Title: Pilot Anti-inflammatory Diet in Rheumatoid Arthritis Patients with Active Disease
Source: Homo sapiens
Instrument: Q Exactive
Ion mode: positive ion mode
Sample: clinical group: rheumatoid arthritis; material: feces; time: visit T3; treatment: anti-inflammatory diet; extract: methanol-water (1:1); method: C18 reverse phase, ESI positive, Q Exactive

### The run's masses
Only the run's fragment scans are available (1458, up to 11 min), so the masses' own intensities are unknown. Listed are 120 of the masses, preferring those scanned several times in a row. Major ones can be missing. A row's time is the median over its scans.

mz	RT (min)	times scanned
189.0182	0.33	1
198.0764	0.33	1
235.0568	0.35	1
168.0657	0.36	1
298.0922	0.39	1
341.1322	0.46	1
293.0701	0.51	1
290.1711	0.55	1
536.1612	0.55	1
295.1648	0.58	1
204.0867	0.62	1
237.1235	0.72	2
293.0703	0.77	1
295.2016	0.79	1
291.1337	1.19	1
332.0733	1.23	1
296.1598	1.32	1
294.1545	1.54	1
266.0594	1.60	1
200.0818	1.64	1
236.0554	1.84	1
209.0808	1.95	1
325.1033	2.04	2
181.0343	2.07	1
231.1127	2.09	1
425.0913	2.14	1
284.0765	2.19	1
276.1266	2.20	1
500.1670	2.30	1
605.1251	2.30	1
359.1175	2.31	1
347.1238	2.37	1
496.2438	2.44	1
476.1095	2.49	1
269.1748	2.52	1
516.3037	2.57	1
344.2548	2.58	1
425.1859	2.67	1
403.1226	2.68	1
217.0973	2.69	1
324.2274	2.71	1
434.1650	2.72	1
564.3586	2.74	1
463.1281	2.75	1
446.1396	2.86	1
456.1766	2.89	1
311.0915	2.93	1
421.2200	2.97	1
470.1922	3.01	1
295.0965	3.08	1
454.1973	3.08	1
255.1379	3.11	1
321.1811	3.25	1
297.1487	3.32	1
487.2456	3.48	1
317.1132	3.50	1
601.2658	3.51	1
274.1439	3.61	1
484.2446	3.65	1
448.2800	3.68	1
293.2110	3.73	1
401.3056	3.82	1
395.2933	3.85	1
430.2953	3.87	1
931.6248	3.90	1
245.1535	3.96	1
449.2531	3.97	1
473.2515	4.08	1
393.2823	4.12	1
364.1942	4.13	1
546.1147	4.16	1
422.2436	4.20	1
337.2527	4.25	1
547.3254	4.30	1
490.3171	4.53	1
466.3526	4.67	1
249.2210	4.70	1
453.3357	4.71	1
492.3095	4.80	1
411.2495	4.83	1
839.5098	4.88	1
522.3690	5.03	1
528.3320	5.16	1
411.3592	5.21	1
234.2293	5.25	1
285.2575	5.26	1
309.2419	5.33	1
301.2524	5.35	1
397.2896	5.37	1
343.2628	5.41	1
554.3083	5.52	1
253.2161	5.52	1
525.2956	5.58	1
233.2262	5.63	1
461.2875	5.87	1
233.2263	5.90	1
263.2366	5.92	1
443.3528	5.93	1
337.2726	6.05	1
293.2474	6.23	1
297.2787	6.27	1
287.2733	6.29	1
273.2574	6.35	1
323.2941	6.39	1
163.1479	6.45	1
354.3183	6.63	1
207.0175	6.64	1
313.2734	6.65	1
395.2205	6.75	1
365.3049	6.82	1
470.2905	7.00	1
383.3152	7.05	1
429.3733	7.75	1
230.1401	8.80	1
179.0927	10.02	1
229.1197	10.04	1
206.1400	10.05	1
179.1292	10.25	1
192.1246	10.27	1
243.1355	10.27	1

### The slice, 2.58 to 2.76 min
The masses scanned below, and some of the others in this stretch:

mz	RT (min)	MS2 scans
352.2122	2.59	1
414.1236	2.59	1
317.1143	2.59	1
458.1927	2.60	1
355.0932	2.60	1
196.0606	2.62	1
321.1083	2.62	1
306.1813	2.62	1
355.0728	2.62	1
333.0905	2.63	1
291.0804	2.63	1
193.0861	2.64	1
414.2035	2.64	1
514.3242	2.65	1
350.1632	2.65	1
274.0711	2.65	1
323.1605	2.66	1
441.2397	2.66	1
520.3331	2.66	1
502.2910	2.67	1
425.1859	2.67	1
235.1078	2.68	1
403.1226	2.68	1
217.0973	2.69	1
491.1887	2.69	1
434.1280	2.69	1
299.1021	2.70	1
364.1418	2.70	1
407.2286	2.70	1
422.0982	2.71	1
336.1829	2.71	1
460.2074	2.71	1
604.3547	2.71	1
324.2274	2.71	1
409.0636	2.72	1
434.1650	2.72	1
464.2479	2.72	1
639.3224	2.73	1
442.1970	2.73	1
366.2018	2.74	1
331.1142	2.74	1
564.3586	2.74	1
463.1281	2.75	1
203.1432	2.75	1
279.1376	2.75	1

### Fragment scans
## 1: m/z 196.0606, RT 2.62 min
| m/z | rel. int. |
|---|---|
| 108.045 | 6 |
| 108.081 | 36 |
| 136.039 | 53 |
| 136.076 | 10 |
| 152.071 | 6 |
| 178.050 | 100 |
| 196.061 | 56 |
Likely formula C9H9NO4 ([M+H]+, ion C9H10NO4+). Estimated probability 0.94.
Annotated peaks: 108.045: C6H6NO+ (loss of C3H4O3) | 108.081: C7H10N+ (loss of C2O4) | 136.039: C7H6NO2+ (loss of C2H4O2) | 152.071: C8H10NO2+ (loss of CO2) | 178.050: C9H8NO3+ (loss of H2O) | 196.061: precursor

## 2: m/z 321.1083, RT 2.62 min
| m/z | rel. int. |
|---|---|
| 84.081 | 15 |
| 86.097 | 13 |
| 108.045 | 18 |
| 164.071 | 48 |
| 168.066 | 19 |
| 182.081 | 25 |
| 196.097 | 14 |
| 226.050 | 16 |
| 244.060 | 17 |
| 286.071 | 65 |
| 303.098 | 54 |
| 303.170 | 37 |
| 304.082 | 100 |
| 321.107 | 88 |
Ion formula C15H17N2O6+; adduct and structure open. Estimated probability 0.98.
Annotated peaks: 84.081: C5H10N+ | 86.097: C5H12N+ | 108.045: C6H6NO+ | 164.071: C9H10NO2+ | 168.066: C8H10NO3+ | 182.081: C9H12NO3+ | 196.097: C10H14NO3+ | 226.050: C13H8NO3+ | 244.060: C13H10NO4+ (loss of C2H7NO2) | 286.071: C15H12NO5+ (loss of H2O + NH3) | 303.098: C15H15N2O5+ (loss of H2O) | 304.082: C15H14NO6+ (loss of NH3) | 321.107: precursor

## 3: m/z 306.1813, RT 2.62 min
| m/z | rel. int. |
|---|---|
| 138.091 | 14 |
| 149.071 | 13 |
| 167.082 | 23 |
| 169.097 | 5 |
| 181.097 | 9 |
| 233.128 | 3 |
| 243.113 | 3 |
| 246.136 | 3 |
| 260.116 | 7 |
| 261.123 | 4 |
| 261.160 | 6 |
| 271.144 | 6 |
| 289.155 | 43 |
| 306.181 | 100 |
Best ion formula, uncertain: C16H24N3O3+. Estimated probability 0.86.
Annotated peaks: 138.091: C8H12NO+ | 149.071: C8H9N2O+ | 167.082: C8H11N2O2+ | 169.097: C8H13N2O2+ | 181.097: C9H13N2O2+ | 233.128: C13H17N2O2+ (loss of C3H7NO) | 243.113: C14H15N2O2+ | 260.116: C14H16N2O3+• | 261.123: C14H17N2O3+ (loss of C2H7N) | 261.160: C15H21N2O2+ (loss of CH3NO) | 271.144: C16H19N2O2+ (loss of H2O + NH3) | 289.155: C16H21N2O3+ (loss of NH3) | 306.181: precursor

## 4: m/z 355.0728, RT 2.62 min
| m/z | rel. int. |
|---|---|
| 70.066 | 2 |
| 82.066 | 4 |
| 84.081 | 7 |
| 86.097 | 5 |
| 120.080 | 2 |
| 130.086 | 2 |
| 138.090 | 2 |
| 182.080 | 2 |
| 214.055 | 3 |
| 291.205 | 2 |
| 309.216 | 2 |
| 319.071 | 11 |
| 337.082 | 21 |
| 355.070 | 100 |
Mass differences fit C2H8NO4P to 214.055. Low-mass fragments fit 120.080 C8H10N+, 86.097 C5H12N+, 84.081 C5H10N+, 82.066 C5H8N+, 70.066 C4H8N+.

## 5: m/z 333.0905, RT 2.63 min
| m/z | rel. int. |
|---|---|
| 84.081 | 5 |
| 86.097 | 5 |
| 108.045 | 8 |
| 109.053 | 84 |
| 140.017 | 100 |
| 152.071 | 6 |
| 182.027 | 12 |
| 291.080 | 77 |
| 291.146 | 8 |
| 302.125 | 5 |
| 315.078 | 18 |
Likely formula C16H16N2O4S ([M+H]+, ion C16H17N2O4S+). Estimated probability 0.99. Likely class: Thioethers.
Annotated peaks: 84.081: C5H10N+ | 108.045: C6H6NO+ | 109.053: C6H7NO+• | 140.017: C6H6NOS+ | 152.071: C8H10NO2+ | 182.027: C8H8NO2S+ | 291.080: C14H15N2O3S+ (loss of C2H2O)

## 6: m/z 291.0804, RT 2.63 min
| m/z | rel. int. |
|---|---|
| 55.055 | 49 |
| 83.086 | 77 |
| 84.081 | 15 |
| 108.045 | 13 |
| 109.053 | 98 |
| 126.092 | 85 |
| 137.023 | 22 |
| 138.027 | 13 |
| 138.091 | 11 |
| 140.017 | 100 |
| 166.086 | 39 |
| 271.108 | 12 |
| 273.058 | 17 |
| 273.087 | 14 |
Low-mass fragments fit 138.091 C8H12NO+, 126.092 C7H12NO+, 108.045 C6H6NO+, 84.081 C5H10N+, 83.086 C6H11+. Tentative formulas, best first: C14H15N2O3S+, score 0.19.

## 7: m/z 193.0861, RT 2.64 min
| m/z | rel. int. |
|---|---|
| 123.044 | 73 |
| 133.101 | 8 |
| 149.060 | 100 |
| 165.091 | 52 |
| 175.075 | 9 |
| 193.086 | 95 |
Ion formula C11H13O3+; adduct and structure open. Estimated probability 1.00.
Annotated peaks: 123.044: C7H7O2+ (loss of C4H6O) | 149.060: C9H9O2+ (loss of C2H4O) | 165.091: C10H13O2+ (loss of CO) | 175.075: C11H11O2+ (loss of H2O) | 193.086: precursor

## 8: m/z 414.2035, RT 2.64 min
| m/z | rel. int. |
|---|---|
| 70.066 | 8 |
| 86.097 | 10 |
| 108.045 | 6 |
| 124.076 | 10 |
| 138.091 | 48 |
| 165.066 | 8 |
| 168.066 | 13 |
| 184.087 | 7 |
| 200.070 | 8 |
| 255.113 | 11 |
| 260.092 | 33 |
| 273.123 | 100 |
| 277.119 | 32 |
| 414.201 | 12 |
Low-mass fragments fit 168.066 C8H10NO3+, 138.091 C8H12NO+, 124.076 C7H10NO+, 108.045 C6H6NO+, 86.097 C5H12N+, 70.066 C4H8N+.

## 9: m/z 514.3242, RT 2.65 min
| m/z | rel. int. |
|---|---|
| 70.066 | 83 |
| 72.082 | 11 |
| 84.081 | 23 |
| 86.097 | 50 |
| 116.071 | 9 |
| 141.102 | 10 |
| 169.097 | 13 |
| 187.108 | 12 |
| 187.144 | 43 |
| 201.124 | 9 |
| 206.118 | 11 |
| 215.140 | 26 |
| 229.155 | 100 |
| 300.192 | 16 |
Likely formula C24H43N5O7 ([M+H]+, ion C24H44N5O7+). Estimated probability 0.87.
Annotated peaks: 70.066: C4H8N+ | 72.082: C4H10N+ | 84.081: C5H10N+ | 86.097: C5H12N+ | 116.071: C5H10NO2+ | 141.102: C7H13N2O+ | 169.097: C8H13N2O2+ | 187.108: C8H15N2O3+ | 187.144: C9H19N2O2+ | 201.124: C9H17N2O3+ | 206.118: C12H16NO2+ | 215.140: C10H19N2O3+ | 229.155: C11H21N2O3+ | 300.192: C14H26N3O4+

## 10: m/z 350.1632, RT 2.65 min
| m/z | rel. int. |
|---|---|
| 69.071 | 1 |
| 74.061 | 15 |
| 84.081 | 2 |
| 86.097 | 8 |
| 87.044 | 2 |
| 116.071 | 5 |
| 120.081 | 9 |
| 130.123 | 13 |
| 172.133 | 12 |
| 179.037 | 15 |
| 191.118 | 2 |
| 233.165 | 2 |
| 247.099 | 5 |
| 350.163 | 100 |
[M+H]+ of C18H24ClN3O2; a weak lead is CC(=O)N(CCO)CCCC(C)Nc1ccnc2cc(Cl)ccc12 or something close to it. Estimated probability 0.52. Likely class: Quinolines and derivatives.
Annotated peaks: 69.071: C5H9+ | 74.061: C3H8NO+ | 84.081: C5H10N+ | 86.097: C5H12N+ | 87.044: C4H7O2+ | 116.071: C5H10NO2+ | 120.081: C8H10N+ | 130.123: C7H16NO+ | 172.133: C9H18NO2+ | 179.037: C9H8ClN2+ | 191.118: C11H15N2O+ | 233.165: C14H21N2O+ | 247.099: C14H16ClN2+ | 350.163: precursor
Possible structures for C18H24ClN3O2 [M+H]+ (probability): CC(=O)N(CCO)CCCC(C)Nc1ccnc2cc(Cl)ccc12, p=33% | CC(=O)OCCNCCCC(C)Nc1ccnc2cc(Cl)ccc12 (in silico), p=6% | none of these, p=61%

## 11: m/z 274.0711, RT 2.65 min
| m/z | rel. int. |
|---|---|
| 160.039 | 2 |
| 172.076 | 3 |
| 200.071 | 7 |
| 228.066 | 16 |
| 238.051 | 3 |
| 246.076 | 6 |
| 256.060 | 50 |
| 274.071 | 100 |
Ion formula C14H12NO5+; adduct and structure open. Estimated probability 0.99.
Annotated peaks: 160.039: C9H6NO2+ | 172.076: C11H10NO+ | 200.071: C12H10NO2+ (loss of C2H2O3) | 228.066: C13H10NO3+ (loss of CH2O2) | 238.051: C14H8NO3+ (loss of 2 H2O) | 246.076: C13H12NO4+ (loss of CO) | 256.060: C14H10NO4+ (loss of H2O) | 274.071: precursor

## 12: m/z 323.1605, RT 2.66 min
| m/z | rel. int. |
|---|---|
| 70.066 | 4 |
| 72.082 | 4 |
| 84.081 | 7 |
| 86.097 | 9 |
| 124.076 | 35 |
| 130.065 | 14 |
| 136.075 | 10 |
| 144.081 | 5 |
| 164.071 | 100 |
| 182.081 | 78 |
Best ion formula, uncertain: C16H23N2O5+. Estimated probability 0.51.
Annotated peaks: 70.066: C4H8N+ | 72.082: C4H10N+ | 84.081: C5H10N+ | 86.097: C5H12N+ | 124.076: C7H10NO+ | 130.065: C9H8N+ | 136.075: C8H10NO+ | 144.081: C10H10N+ | 164.071: C9H10NO2+ | 182.081: C9H12NO3+

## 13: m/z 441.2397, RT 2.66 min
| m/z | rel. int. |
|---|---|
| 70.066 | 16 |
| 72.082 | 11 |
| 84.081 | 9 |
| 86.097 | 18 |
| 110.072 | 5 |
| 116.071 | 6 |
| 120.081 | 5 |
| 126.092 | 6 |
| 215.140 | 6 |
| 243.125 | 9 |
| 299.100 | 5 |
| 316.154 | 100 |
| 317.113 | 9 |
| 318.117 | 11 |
Low-mass fragments fit 126.092 C7H12NO+, 120.081 C8H10N+, 116.071 C5H10NO2+, 86.097 C5H12N+, 84.081 C5H10N+, 72.082 C4H10N+, 70.066 C4H8N+.

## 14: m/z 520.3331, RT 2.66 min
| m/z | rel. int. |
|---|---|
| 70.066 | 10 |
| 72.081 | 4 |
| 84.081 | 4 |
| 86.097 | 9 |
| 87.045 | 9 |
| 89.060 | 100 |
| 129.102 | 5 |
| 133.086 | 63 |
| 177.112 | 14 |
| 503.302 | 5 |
Ion formula C22H50NO12+; adduct and structure open. Estimated probability 0.98. Likely class: Organooxygen compounds.
Annotated peaks: 87.045: C4H7O2+ | 89.060: C4H9O2+ | 133.086: C6H13O3+ | 177.112: C8H17O4+

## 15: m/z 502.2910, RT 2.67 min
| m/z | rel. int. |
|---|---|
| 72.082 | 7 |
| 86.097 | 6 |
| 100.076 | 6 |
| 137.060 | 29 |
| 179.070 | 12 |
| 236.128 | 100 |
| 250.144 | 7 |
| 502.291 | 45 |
Ion formula C27H40N3O6+; adduct and structure open. Estimated probability 1.00. Likely class: Phenols.
Annotated peaks: 72.082: C4H10N+ | 86.097: C5H12N+ | 100.076: C5H10NO+ | 137.060: C8H9O2+ | 179.070: C10H11O3+ | 236.128: C13H18NO3+ | 250.144: C14H20NO3+ | 502.291: precursor

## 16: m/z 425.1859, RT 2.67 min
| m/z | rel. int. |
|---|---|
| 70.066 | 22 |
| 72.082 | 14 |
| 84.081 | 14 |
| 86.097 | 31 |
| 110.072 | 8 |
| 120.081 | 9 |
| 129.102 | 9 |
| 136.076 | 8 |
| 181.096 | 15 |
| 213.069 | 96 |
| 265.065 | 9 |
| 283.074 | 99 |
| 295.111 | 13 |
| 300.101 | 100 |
Low-mass fragments fit 136.076 C8H10NO+, 129.102 C6H13N2O+, 120.081 C8H10N+, 110.072 C5H8N3+, 86.097 C5H12N+, 84.081 C5H10N+, 70.066 C4H8N+.

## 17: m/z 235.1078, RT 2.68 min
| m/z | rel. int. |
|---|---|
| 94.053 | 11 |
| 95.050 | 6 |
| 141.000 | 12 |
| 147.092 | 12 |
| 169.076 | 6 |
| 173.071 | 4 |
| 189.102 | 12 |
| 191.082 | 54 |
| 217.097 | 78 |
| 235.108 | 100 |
[M+H]+ of C12H14N2O3; best candidate, uncertain: 4-(2-hydroxyethyl)-6,7-dimethyl-1H-quinoxaline-2,3-dione, Cc1cc2[nH]c(=O)c(=O)n(CCO)c2cc1C. Estimated probability 0.54.
Annotated peaks: 94.053: C5H6N2+• | 95.050: C6H7O+ | 147.092: C9H11N2+ (loss of C3H4O3) | 169.076: C11H9N2+ | 173.071: C10H9N2O+ (loss of C2H6O2) | 189.102: C11H13N2O+ (loss of CH2O2) | 191.082: C10H11N2O2+ (loss of C2H4O) | 217.097: C12H13N2O2+ (loss of H2O) | 235.108: precursor
Possible structures for C12H14N2O3 [M+H]+ (probability): 4-(2-hydroxyethyl)-6,7-dimethyl-1H-quinoxaline-2,3-dione, Cc1cc2[nH]c(=O)c(=O)n(CCO)c2cc1C, p=54% | none of these, p=46%

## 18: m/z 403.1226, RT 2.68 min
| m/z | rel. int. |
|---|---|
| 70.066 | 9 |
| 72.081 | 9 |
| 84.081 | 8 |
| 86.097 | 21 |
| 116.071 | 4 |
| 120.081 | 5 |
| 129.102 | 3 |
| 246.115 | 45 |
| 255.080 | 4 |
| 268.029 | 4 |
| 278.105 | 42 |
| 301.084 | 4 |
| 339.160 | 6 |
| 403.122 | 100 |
Low-mass fragments fit 129.102 C6H13N2O+, 120.081 C8H10N+, 116.071 C5H10NO2+, 86.097 C5H12N+, 84.081 C5H10N+, 72.081 C4H10N+. Tentative formulas, best first: C22H19N4O2S+, score 0.23.

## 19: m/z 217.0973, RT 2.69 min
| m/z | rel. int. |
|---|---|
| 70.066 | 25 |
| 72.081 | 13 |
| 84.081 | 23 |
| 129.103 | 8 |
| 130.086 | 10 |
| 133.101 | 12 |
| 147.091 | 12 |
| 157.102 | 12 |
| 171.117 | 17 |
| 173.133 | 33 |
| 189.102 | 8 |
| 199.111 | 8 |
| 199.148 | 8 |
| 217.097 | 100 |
Best ion formula, uncertain: C12H13N2O2+. This ion alone may not settle the call.

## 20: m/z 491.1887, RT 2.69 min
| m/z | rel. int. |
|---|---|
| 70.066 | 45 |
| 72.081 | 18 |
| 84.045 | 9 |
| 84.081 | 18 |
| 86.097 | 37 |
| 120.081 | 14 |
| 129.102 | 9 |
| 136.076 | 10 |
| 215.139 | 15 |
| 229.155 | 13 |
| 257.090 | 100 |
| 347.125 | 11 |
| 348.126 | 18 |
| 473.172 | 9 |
Appears at about the same time as scan 17, and the two masses fit one molecule, C12H14N2O3, as [M+H]+ there and [2M+Na]+ here. That would make the ion C24H28N4NaO6+.
Annotated peaks: 70.066: C4H8N+ | 72.081: C4H10N+ | 84.045: C4H6NO+ | 84.081: C5H10N+ | 86.097: C5H12N+ | 120.081: C8H10N+ | 129.102: C6H13N2O+ | 136.076: C8H10NO+ | 215.139: C10H19N2O3+ | 229.155: C11H21N2O3+ | 257.090: C12H14N2NaO3+

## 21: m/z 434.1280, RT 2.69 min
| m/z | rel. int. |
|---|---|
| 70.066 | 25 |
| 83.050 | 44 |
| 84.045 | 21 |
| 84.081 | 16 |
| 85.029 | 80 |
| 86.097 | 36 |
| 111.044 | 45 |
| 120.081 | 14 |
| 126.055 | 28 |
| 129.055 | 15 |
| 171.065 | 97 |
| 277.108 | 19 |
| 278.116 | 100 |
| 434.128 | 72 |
Low-mass fragments fit 129.055 C6H9O3+, 126.055 C6H8NO2+, 120.081 C8H10N+, 111.044 C6H7O2+, 86.097 C5H12N+, 85.029 C4H5O2+, 84.081 C5H10N+, 84.045 C4H6NO+, 83.050 C5H7O+, 70.066 C4H8N+. Tentative formulas, best first: C17H24NO12+, score 0.38.

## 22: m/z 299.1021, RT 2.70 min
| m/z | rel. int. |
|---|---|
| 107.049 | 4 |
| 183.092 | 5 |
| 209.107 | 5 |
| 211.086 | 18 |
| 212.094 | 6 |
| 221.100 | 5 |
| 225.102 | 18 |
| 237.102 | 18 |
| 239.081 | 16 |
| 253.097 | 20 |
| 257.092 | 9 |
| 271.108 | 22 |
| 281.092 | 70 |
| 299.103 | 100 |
Likely formula C16H14N2O4 ([M+H]+, ion C16H15N2O4+). Estimated probability 0.72.
Annotated peaks: 107.049: C7H7O+ | 183.092: C12H11N2+ | 209.107: C14H13N2+ (loss of C2H2O4) | 211.086: C13H11N2O+ (loss of C3H4O3) | 225.102: C14H13N2O+ (loss of C2H2O3) | 237.102: C15H13N2O+ (loss of CH2O3) | 239.081: C14H11N2O2+ (loss of C2H4O2) | 253.097: C15H13N2O2+ (loss of CH2O2) | 257.092: C14H13N2O3+ (loss of C2H2O) | 271.108: C15H15N2O3+ (loss of CO) | 281.092: C16H13N2O3+ (loss of H2O) | 299.103: precursor
Possible structures for C16H14N2O4 [M+H]+ (probability): Nybomycin, Cc1cc(=O)n2c3c(c4c(cc13)c(CO)cc(=O)n4C)OC2, p=11% | none of these, p=89%

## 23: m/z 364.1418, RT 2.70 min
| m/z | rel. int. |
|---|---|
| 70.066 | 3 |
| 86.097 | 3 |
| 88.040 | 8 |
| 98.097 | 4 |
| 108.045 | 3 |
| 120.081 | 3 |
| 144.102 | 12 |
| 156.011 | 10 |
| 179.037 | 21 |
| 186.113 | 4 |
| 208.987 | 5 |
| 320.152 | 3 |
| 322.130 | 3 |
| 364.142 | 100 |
Likely formula C18H22ClN3O3 ([M+H]+, ion C18H23ClN3O3+). Estimated probability 0.89.
Annotated peaks: 70.066: C4H8N+ | 86.097: C5H12N+ | 88.040: C3H6NO2+ | 98.097: C6H12N+ | 108.045: C6H6NO+ | 120.081: C8H10N+ | 144.102: C7H14NO2+ | 179.037: C9H8ClN2+ | 186.113: C9H16NO3+ | 208.987: C9H4ClNO3+• | 320.152: C17H23ClN3O+ (loss of CO2) | 364.142: precursor

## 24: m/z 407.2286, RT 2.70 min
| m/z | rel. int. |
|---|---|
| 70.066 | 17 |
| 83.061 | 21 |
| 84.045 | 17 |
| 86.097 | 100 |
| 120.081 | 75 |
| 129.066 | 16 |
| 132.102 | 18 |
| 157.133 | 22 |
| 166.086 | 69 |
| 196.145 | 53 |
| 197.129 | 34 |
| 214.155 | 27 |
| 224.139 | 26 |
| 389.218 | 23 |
[M+H]+ of C20H30N4O5; a weak lead is Gln-Leu-Phe, CC(C)CC(NC(=O)C(N)CCC(N)=O)C(=O)NC(Cc1ccccc1)C(=O)O or something close to it. Estimated probability 0.52.
Annotated peaks: 70.066: C4H8N+ | 83.061: C4H7N2+ | 84.045: C4H6NO+ | 86.097: C5H12N+ | 120.081: C8H10N+ | 129.066: C5H9N2O2+ | 132.102: C6H14NO2+ | 157.133: C8H17N2O+ | 166.086: C9H12NO2+ | 196.145: C10H18N3O+ | 197.129: C10H17N2O2+ | 214.155: C10H20N3O2+ | 224.139: C11H18N3O2+ | 389.218: C20H29N4O4+ (loss of H2O)
Possible structures for C20H30N4O5 [M+H]+ (probability): Gln-Leu-Phe, CC(C)CC(NC(=O)C(N)CCC(N)=O)C(=O)NC(Cc1ccccc1)C(=O)O, p=43% | Gln-Ile-Phe, CCC(C)C(NC(=O)C(N)CCC(N)=O)C(=O)NC(Cc1ccccc1)C(=O)O, p=12% | none of these, p=45%

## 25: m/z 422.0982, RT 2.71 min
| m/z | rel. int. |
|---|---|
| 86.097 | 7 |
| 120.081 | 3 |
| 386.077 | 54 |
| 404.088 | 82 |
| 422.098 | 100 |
Mass differences fit H2O to 404.088, 2 H2O to 386.077. Tentative formulas, best first: C21H16N3O7+, score 0.89. Top candidate: [M+H]+ of C21H15N3O7. Under C21H16N3O7+: assigned product ions: 404.088 C21H14N3O6+, 386.077 C21H12N3O5+.

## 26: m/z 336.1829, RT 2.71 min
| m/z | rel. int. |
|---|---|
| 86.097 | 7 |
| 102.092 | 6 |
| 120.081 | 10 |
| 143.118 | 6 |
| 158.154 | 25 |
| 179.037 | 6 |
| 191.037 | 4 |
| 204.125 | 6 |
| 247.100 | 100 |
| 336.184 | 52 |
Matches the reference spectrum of Hydroxychloroquine. Formula C18H26ClN3O, ion [M+H]+, structure CCN(CCO)CCCC(C)Nc1ccnc2cc(Cl)ccc12. Compound class: Organoheterocyclic compounds / Quinolines and derivatives.
Annotated peaks: 102.092: C5H12NO+ from *CN(CC)CCO | 158.154: C9H20NO+ from *C(C)CCCN(CC)CCO | 179.037: C9H8ClN2+ from *Nc1ccnc2cc(Cl)ccc12 | 191.037: C10H8ClN2+ | 247.100: C14H16ClN2+ from *CCCC(C)Nc1ccnc2cc(Cl)ccc12 | 336.184: precursor

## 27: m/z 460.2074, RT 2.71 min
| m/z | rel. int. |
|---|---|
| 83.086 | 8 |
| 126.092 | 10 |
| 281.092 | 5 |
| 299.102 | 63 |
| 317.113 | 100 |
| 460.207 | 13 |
Best ion formula, uncertain: C23H30N3O7+. Estimated probability 0.73.
Annotated peaks: 83.086: C6H11+ | 126.092: C7H12NO+ | 281.092: C16H13N2O3+ | 299.102: C16H15N2O4+ | 317.113: C16H17N2O5+ | 460.207: precursor

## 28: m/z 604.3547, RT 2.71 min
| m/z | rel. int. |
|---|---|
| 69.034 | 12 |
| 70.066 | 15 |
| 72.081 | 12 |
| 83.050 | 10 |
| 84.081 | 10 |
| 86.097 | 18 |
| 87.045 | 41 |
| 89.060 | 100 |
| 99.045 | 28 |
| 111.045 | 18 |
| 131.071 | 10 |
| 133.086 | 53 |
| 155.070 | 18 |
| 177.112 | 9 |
Likely formula C26H50O14 ([M+NH4]+, ion C26H54NO14+). Estimated probability 0.89.
Annotated peaks: 69.034: C4H5O+ | 83.050: C5H7O+ | 87.045: C4H7O2+ | 89.060: C4H9O2+ | 99.045: C5H7O2+ | 111.045: C6H7O2+ | 131.071: C6H11O3+ | 133.086: C6H13O3+ | 155.070: C8H11O3+ | 177.112: C8H17O4+
Possible structures for C26H50O14 [M+NH4]+ (probability): OCCOCCOCCOCCOCCOC1COC2C(OCCOCCOCCOCCOCCO)COC12 (in silico), p=11% | OCCOCCOCCOCCOCCOCCOC1COC2C(OCCOCCOCCOCCO)COC12 (in silico), p=4% | none of these, p=85%

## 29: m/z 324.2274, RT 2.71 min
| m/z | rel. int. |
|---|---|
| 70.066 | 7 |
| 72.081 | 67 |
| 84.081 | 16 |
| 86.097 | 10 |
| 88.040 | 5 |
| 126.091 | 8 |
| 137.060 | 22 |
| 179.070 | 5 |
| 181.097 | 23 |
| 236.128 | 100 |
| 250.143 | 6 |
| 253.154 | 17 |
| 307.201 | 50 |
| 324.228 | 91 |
Likely formula C17H29N3O3 ([M+H]+, ion C17H30N3O3+). Estimated probability 0.96. Likely class: Phenols.
Annotated peaks: 70.066: C4H8N+ | 72.081: C4H10N+ | 84.081: C5H10N+ | 86.097: C5H12N+ | 88.040: C3H6NO2+ | 126.091: C7H12NO+ | 137.060: C8H9O2+ | 179.070: C10H11O3+ | 181.097: C9H13N2O2+ | 236.128: C13H18NO3+ (loss of C4H12N2) | 250.143: C14H20NO3+ (loss of C3H10N2) | 253.154: C13H21N2O3+ (loss of C4H9N) | 307.201: C17H27N2O3+ (loss of NH3) | 324.228: precursor
Possible structures for C17H29N3O3 [M+H]+ (probability): COc1cc(CCC(=O)NCCCNCCCCN)ccc1O (in silico), p=19% | COc1cc(CCC(=O)NCCCCNCCCN)ccc1O (in silico), p=3% | none of these, p=78%

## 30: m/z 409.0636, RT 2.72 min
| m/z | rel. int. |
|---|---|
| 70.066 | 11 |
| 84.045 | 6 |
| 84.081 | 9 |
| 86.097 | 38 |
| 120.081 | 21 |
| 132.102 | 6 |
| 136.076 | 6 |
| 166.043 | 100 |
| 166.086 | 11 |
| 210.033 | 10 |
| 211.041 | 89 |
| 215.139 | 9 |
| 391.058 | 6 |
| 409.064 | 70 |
Tentative formulas, best first: C16H17N4O5S2+, score 0.52. Top candidate: [M+H]+ of C16H16N4O5S2. Under C16H17N4O5S2+: fragments: 210.033 C8H8N3O2S+, 166.086 C9H12NO2+, 166.043 C7H8N3S+, 136.076 C8H10NO+, 120.081 C8H10N+, 84.081 C5H10N+, 84.045 C4H6NO+, 70.066 C4H8N+.

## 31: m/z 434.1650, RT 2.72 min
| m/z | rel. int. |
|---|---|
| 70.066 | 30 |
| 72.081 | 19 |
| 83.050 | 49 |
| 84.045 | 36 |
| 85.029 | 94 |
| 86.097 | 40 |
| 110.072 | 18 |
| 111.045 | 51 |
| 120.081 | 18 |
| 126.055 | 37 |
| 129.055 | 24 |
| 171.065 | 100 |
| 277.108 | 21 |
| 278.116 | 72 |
Best ion formula, uncertain: C18H28NO11+. Estimated probability 0.59.
Annotated peaks: 70.066: C4H8N+ | 72.081: C4H10N+ | 83.050: C5H7O+ | 84.045: C4H6NO+ | 85.029: C4H5O2+ | 86.097: C5H12N+ | 111.045: C6H7O2+ | 120.081: C8H10N+ | 126.055: C6H8NO2+ | 129.055: C6H9O3+ | 171.065: C8H11O4+ | 277.108: C15H17O5+ | 278.116: C15H18O5+•

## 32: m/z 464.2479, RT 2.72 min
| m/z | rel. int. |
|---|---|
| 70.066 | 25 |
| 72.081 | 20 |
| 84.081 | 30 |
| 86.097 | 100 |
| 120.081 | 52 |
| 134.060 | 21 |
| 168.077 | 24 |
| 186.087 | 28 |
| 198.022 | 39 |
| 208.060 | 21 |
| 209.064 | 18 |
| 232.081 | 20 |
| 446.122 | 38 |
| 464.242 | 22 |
Low-mass fragments fit 168.077 C7H10N3O2+, 120.081 C8H10N+, 86.097 C5H12N+, 84.081 C5H10N+, 72.081 C4H10N+, 70.066 C4H8N+.

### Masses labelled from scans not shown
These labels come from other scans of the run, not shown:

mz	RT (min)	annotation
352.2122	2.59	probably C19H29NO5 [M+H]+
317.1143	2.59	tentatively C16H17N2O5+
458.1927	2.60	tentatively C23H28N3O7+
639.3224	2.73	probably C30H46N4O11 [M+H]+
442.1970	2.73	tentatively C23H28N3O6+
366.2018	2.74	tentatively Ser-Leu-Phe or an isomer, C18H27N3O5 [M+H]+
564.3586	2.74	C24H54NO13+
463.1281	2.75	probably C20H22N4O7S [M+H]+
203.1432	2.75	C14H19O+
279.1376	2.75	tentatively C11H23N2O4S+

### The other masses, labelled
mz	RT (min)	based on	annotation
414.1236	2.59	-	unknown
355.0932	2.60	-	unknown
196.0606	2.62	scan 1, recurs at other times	probably C9H9NO4 [M+H]+ (perhaps background, or a peak's tail)
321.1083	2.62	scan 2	C15H17N2O6+
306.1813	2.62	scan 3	tentatively C16H24N3O3+
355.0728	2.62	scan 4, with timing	probably [M+Na]+ of the molecule that gives 333.0905 (C16H16N2O4S)
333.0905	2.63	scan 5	probably C16H16N2O4S [M+H]+
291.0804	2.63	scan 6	unknown
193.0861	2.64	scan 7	C11H13O3+
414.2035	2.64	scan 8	unknown
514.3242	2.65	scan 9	probably C24H43N5O7 [M+H]+
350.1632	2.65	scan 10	tentatively CC(=O)N(CCO)CCCC(C)Nc1ccnc2cc(Cl)ccc12 or an isomer, C18H24ClN3O2 [M+H]+
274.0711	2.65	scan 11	C14H12NO5+
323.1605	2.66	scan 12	tentatively C16H23N2O5+
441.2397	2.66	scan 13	unknown
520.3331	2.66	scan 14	C22H50NO12+
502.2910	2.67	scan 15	C27H40N3O6+
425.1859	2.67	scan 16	unknown
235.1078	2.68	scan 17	tentatively 4-(2-hydroxyethyl)-6,7-dimethyl-1H-quinoxaline-2,3-dione, C12H14N2O3 [M+H]+
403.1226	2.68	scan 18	unknown
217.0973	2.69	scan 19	tentatively C12H13N2O2+
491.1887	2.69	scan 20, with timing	probably [2M+Na]+ of the molecule that gives 235.1078 (C12H14N2O3)
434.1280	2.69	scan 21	unknown
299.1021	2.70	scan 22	probably C16H14N2O4 [M+H]+
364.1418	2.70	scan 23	probably C18H22ClN3O3 [M+H]+
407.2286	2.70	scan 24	tentatively Gln-Leu-Phe or an isomer, C20H30N4O5 [M+H]+
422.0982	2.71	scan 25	unknown
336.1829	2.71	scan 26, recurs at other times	putatively Hydroxychloroquine, C18H26ClN3O [M+H]+ (perhaps background, or a peak's tail)
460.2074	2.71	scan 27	tentatively C23H30N3O7+
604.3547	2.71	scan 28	probably C26H50O14 [M+NH4]+
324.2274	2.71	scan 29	probably C17H29N3O3 [M+H]+
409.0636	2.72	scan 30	unknown
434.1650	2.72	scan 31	tentatively C18H28NO11+
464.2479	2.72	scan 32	unknown
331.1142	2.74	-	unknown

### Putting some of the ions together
- At 2.63 min, 2 masses probably come from one molecule, C16H16N2O4S: 333.0905 [M+H]+ and 355.0728 [M+Na]+.
- At 2.68 min, 2 masses probably come from one molecule, tentatively 4-(2-hydroxyethyl)-6,7-dimethyl-1H-quinoxaline-2,3-dione (C12H14N2O3): 235.1078 [M+H]+ and 491.1887 [2M+Na]+.